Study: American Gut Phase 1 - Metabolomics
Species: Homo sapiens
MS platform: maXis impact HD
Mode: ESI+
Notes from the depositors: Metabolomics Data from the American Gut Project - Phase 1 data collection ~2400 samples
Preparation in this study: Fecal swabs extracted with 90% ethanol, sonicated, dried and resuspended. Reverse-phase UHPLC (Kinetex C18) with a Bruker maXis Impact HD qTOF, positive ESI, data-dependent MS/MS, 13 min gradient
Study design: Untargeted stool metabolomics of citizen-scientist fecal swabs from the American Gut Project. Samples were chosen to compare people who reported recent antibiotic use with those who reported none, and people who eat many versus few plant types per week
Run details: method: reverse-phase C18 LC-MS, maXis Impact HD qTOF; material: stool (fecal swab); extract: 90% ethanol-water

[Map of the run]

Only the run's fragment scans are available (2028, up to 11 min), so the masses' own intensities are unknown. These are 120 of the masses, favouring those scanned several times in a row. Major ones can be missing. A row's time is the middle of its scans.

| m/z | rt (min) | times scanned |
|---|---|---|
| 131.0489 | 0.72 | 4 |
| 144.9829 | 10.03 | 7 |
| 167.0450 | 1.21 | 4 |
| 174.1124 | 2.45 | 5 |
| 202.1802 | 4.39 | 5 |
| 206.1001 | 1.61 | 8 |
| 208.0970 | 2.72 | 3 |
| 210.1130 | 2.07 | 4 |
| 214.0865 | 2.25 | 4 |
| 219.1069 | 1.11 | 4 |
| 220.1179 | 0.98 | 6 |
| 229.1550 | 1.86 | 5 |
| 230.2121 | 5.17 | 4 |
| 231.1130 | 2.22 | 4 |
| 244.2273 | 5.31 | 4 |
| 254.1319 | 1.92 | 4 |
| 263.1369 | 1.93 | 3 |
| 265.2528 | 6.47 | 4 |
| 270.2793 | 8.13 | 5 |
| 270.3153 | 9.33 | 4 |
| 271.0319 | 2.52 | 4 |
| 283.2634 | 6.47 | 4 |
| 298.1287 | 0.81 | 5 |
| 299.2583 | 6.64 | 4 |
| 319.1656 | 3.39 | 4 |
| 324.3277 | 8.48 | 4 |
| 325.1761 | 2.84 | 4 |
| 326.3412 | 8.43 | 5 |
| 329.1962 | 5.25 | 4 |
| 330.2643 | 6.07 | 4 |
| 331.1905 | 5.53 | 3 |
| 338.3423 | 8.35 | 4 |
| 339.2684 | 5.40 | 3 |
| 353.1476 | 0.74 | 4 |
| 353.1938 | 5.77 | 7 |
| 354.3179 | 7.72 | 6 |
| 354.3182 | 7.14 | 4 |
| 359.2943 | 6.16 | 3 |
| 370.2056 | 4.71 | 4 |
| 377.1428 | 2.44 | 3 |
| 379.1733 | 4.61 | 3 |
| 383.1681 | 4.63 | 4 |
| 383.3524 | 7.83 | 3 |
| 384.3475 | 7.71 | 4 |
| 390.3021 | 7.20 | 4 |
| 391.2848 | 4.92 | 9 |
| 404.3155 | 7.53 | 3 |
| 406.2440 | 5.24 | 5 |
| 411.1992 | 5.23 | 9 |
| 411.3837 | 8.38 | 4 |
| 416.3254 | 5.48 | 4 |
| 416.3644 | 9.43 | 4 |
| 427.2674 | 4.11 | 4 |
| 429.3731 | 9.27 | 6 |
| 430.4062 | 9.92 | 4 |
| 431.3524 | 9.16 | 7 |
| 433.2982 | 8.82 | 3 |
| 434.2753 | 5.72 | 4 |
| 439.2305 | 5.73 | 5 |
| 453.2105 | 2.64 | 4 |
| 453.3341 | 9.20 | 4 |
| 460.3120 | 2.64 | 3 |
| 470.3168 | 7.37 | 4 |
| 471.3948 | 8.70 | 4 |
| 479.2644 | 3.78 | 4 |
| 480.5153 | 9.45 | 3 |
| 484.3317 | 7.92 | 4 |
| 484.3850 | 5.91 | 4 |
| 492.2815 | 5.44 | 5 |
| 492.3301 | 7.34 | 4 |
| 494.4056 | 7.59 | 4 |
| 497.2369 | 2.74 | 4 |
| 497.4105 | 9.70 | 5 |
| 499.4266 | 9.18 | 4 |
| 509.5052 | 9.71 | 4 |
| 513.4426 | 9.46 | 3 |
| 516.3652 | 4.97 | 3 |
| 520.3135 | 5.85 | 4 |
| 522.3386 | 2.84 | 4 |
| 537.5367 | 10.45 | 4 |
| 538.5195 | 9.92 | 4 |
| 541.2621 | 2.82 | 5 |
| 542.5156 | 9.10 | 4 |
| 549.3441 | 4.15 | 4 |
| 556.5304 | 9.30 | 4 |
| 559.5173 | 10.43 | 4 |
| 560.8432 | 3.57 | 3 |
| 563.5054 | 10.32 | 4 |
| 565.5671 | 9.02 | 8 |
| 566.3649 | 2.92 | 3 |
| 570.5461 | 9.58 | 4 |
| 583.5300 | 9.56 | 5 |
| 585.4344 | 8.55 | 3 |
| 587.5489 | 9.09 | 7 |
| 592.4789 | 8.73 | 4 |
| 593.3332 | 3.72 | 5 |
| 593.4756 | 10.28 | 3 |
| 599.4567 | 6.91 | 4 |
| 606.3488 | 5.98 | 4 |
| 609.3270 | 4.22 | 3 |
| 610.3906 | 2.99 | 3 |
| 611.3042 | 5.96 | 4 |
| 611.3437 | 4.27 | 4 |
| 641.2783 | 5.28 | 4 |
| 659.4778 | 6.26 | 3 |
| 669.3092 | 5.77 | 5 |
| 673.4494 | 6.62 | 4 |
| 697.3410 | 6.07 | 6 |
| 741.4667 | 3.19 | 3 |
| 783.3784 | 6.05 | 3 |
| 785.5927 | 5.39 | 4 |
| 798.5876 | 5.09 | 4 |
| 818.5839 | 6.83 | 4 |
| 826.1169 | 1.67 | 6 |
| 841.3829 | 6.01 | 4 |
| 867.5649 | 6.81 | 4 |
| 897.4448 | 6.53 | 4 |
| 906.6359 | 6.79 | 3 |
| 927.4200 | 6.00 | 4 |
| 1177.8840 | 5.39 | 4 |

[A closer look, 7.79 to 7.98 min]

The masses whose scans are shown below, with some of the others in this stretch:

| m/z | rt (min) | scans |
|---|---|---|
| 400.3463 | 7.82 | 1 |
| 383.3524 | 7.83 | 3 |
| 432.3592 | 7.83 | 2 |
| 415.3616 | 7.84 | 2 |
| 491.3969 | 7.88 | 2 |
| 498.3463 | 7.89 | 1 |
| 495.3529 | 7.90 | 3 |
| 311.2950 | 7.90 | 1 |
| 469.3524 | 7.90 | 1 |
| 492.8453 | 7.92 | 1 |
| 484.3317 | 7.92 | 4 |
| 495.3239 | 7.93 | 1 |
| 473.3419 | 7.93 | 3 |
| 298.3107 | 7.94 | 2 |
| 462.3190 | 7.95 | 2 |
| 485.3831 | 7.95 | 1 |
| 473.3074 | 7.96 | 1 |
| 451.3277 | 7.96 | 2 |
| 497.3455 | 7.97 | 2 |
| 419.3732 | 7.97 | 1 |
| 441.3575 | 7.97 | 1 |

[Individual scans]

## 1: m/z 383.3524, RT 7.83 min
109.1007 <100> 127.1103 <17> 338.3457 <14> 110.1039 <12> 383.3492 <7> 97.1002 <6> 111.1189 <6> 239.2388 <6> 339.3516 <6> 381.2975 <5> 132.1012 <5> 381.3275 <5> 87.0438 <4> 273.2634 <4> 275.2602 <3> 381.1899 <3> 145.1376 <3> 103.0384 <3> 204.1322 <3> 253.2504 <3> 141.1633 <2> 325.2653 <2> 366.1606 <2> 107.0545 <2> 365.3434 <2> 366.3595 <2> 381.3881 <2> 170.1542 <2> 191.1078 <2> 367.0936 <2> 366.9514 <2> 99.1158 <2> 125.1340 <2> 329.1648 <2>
Ion formula C24H47O3+; adduct and structure open. A better scan would help confirm this. Estimated probability 0.97.
Assigned peaks:
- 97.1002 C7H13+
- 109.1007 C8H13+
- 383.3492 precursor

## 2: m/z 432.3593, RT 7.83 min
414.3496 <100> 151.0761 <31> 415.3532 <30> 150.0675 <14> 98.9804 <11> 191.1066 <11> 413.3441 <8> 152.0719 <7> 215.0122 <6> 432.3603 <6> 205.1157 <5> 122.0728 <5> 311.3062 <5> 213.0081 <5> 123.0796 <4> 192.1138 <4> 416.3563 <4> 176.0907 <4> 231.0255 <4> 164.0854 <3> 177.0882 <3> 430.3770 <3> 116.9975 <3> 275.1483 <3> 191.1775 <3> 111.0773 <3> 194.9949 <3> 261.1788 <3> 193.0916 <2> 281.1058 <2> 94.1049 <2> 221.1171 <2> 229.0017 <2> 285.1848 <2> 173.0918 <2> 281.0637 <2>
Best ion formula, uncertain: C26H46N3O2+. A better scan would help confirm this.

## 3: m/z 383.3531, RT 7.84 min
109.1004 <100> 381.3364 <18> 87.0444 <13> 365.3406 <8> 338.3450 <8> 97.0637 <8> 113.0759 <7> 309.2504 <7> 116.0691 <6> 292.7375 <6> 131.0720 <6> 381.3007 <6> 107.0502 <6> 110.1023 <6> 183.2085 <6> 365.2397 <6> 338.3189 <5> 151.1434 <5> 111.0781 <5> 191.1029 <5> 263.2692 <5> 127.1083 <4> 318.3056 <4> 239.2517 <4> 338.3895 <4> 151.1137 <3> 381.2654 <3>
Best ion formula, uncertain: C24H47O3+. Estimated probability 0.53.
Assigned peaks:
- 87.0444 C4H7O2+
- 109.1004 C8H13+
- 365.3406 C24H45O2+ loss of H2O

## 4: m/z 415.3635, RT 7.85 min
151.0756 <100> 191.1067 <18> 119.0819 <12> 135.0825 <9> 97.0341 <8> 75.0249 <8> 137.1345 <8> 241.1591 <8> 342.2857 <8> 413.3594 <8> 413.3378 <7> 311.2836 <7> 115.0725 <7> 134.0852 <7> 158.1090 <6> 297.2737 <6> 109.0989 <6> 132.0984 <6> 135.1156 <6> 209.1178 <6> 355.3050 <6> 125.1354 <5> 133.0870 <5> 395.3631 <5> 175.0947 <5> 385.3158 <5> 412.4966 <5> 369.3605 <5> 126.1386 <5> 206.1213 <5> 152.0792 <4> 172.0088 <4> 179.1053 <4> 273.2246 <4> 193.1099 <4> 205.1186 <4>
By mass alone: 151.0756 C9H11O2+, 119.0819 C4H11N2O2+. Formula: undetermined. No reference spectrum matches.

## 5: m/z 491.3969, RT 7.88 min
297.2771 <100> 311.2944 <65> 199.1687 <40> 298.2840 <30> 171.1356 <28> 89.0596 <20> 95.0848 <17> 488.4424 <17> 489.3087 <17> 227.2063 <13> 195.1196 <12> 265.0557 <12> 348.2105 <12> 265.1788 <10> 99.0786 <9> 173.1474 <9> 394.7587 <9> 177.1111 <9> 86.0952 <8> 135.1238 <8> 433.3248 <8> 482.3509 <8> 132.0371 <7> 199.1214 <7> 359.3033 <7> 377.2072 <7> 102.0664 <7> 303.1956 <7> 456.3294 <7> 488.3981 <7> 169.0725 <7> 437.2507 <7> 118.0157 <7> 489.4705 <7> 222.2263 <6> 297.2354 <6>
By mass alone: 102.0664 C3H8N3O+, 89.0596 C4H9O2+. Possible markers: 89.0596 (polyethylene glycol unit). Formula: undetermined. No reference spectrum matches.

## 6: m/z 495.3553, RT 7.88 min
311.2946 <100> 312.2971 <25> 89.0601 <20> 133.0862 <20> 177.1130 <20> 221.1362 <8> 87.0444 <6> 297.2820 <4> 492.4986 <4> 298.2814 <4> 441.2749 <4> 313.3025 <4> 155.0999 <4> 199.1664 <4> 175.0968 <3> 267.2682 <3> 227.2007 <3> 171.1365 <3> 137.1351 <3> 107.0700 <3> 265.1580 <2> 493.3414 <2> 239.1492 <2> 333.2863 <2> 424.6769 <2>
Best ion formula, uncertain: C24H52N2O6P+. A better scan would help confirm this. Estimated probability 0.81.
Assigned peaks:
- 87.0444 C4H7O2+
- 311.2946 C20H39O2+

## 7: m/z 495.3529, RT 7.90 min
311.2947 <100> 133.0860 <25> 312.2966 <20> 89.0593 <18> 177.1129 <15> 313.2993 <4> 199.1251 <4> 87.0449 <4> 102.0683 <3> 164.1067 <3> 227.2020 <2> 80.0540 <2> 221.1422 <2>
By mass alone: 133.0860 C6H13O3+, 89.0593 C4H9O2+. Possible markers: 133.0860 (polyethylene glycol unit), 89.0593 (polyethylene glycol unit). Formula: undetermined. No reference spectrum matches.

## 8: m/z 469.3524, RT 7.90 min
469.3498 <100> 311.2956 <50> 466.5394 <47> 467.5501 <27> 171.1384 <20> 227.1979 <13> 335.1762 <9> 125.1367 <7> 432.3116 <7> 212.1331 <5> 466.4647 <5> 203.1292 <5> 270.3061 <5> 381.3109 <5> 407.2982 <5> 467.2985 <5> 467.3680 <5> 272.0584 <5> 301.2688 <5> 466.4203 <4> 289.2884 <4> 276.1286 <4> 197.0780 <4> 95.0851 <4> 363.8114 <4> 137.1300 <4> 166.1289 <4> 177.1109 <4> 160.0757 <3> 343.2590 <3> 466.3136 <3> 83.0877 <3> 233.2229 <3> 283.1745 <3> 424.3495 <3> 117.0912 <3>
Best ion formula, uncertain: C27H49O6+.

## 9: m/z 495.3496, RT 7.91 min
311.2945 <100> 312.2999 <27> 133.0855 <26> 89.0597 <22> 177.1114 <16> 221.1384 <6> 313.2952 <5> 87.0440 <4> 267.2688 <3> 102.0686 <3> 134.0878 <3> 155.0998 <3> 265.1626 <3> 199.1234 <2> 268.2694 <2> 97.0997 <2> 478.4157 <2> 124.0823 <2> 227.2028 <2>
By mass alone: 133.0855 C6H13O3+, 89.0597 C4H9O2+. Possible markers: 133.0855 (polyethylene glycol unit), 89.0597 (polyethylene glycol unit). Formula: undetermined. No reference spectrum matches.

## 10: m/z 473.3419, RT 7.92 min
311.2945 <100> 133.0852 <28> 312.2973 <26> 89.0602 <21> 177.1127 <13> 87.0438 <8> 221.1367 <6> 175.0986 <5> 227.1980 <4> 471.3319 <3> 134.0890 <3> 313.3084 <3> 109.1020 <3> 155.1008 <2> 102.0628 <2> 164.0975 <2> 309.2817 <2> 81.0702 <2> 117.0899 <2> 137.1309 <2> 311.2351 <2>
By mass alone: 89.0602 C4H9O2+, 87.0438 C4H7O2+. Possible markers: 89.0602 (polyethylene glycol unit). Formula: undetermined. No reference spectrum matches.

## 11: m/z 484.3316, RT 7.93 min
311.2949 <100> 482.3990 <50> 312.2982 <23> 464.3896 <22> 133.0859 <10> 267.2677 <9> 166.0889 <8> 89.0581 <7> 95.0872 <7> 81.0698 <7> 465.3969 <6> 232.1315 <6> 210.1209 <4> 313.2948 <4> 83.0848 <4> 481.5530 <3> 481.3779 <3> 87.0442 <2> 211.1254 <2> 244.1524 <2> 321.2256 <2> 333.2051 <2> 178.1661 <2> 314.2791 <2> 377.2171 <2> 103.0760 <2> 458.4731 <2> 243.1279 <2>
By mass alone: 133.0859 C6H13O3+, 81.0698 C6H9+. Formula: undetermined. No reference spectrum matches.

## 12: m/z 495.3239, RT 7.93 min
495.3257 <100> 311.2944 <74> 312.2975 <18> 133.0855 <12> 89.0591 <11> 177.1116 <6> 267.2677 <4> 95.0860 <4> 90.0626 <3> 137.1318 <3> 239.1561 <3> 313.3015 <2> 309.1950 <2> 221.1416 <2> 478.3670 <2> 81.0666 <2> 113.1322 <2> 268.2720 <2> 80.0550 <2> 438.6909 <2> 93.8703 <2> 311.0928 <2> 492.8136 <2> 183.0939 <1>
By mass alone: 133.0855 C6H13O3+, 95.0860 C7H11+, 89.0591 C4H9O2+. Possible markers: 133.0855 (polyethylene glycol unit), 89.0591 (polyethylene glycol unit). Formula: undetermined. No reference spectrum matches.

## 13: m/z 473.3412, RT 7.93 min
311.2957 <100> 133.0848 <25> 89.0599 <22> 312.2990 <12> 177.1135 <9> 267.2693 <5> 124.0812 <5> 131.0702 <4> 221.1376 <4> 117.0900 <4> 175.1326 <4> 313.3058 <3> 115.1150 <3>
Best ion formula, uncertain: C31H46NaO2+. A better scan would help confirm this.

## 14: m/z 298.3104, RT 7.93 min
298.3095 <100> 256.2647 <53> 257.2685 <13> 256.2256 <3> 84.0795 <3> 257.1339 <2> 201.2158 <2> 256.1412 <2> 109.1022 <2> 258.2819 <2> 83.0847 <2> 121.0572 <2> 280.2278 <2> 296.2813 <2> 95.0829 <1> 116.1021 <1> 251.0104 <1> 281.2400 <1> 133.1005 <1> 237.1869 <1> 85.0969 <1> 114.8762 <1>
Ion formula C19H40NO+; adduct and structure open. A better scan would help confirm this.

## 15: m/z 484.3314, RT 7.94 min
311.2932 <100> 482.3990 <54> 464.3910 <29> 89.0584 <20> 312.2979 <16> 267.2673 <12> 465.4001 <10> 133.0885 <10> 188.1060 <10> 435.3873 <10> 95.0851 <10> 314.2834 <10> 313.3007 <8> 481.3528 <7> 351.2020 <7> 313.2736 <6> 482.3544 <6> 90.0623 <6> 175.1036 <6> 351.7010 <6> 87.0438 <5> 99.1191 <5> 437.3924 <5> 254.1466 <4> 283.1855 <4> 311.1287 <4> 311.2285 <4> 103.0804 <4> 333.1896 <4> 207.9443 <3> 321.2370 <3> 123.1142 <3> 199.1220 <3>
By mass alone: 95.0851 C7H11+, 87.0438 C4H7O2+. Formula: undetermined. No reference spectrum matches.

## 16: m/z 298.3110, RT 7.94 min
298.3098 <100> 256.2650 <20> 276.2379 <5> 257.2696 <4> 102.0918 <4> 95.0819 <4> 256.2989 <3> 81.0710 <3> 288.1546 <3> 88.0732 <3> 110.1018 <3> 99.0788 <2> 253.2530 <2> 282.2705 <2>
Ion C19H40NO+, likely [M+H]+ of C19H39NO; structure open.

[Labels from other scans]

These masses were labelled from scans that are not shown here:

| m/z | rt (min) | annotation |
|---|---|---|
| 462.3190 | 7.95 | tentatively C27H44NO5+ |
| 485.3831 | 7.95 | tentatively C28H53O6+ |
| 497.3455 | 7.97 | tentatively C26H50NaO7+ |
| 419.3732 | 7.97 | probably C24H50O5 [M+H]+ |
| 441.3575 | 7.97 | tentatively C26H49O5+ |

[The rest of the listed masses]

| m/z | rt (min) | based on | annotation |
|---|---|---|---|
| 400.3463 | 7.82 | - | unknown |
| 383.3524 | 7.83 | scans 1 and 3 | probably C24H47O3+ |
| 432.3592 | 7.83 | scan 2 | tentatively C26H46N3O2+ |
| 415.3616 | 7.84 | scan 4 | unknown |
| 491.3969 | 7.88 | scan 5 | unknown |
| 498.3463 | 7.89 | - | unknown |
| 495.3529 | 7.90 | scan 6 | tentatively C24H52N2O6P+ |
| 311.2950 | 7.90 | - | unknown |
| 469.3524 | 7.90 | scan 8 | tentatively C27H49O6+ |
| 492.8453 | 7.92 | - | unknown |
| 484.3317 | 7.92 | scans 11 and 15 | unknown |
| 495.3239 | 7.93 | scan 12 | unknown |
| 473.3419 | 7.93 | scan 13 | tentatively C31H46NaO2+ |
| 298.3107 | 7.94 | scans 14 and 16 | probably C19H39NO [M+H]+ |
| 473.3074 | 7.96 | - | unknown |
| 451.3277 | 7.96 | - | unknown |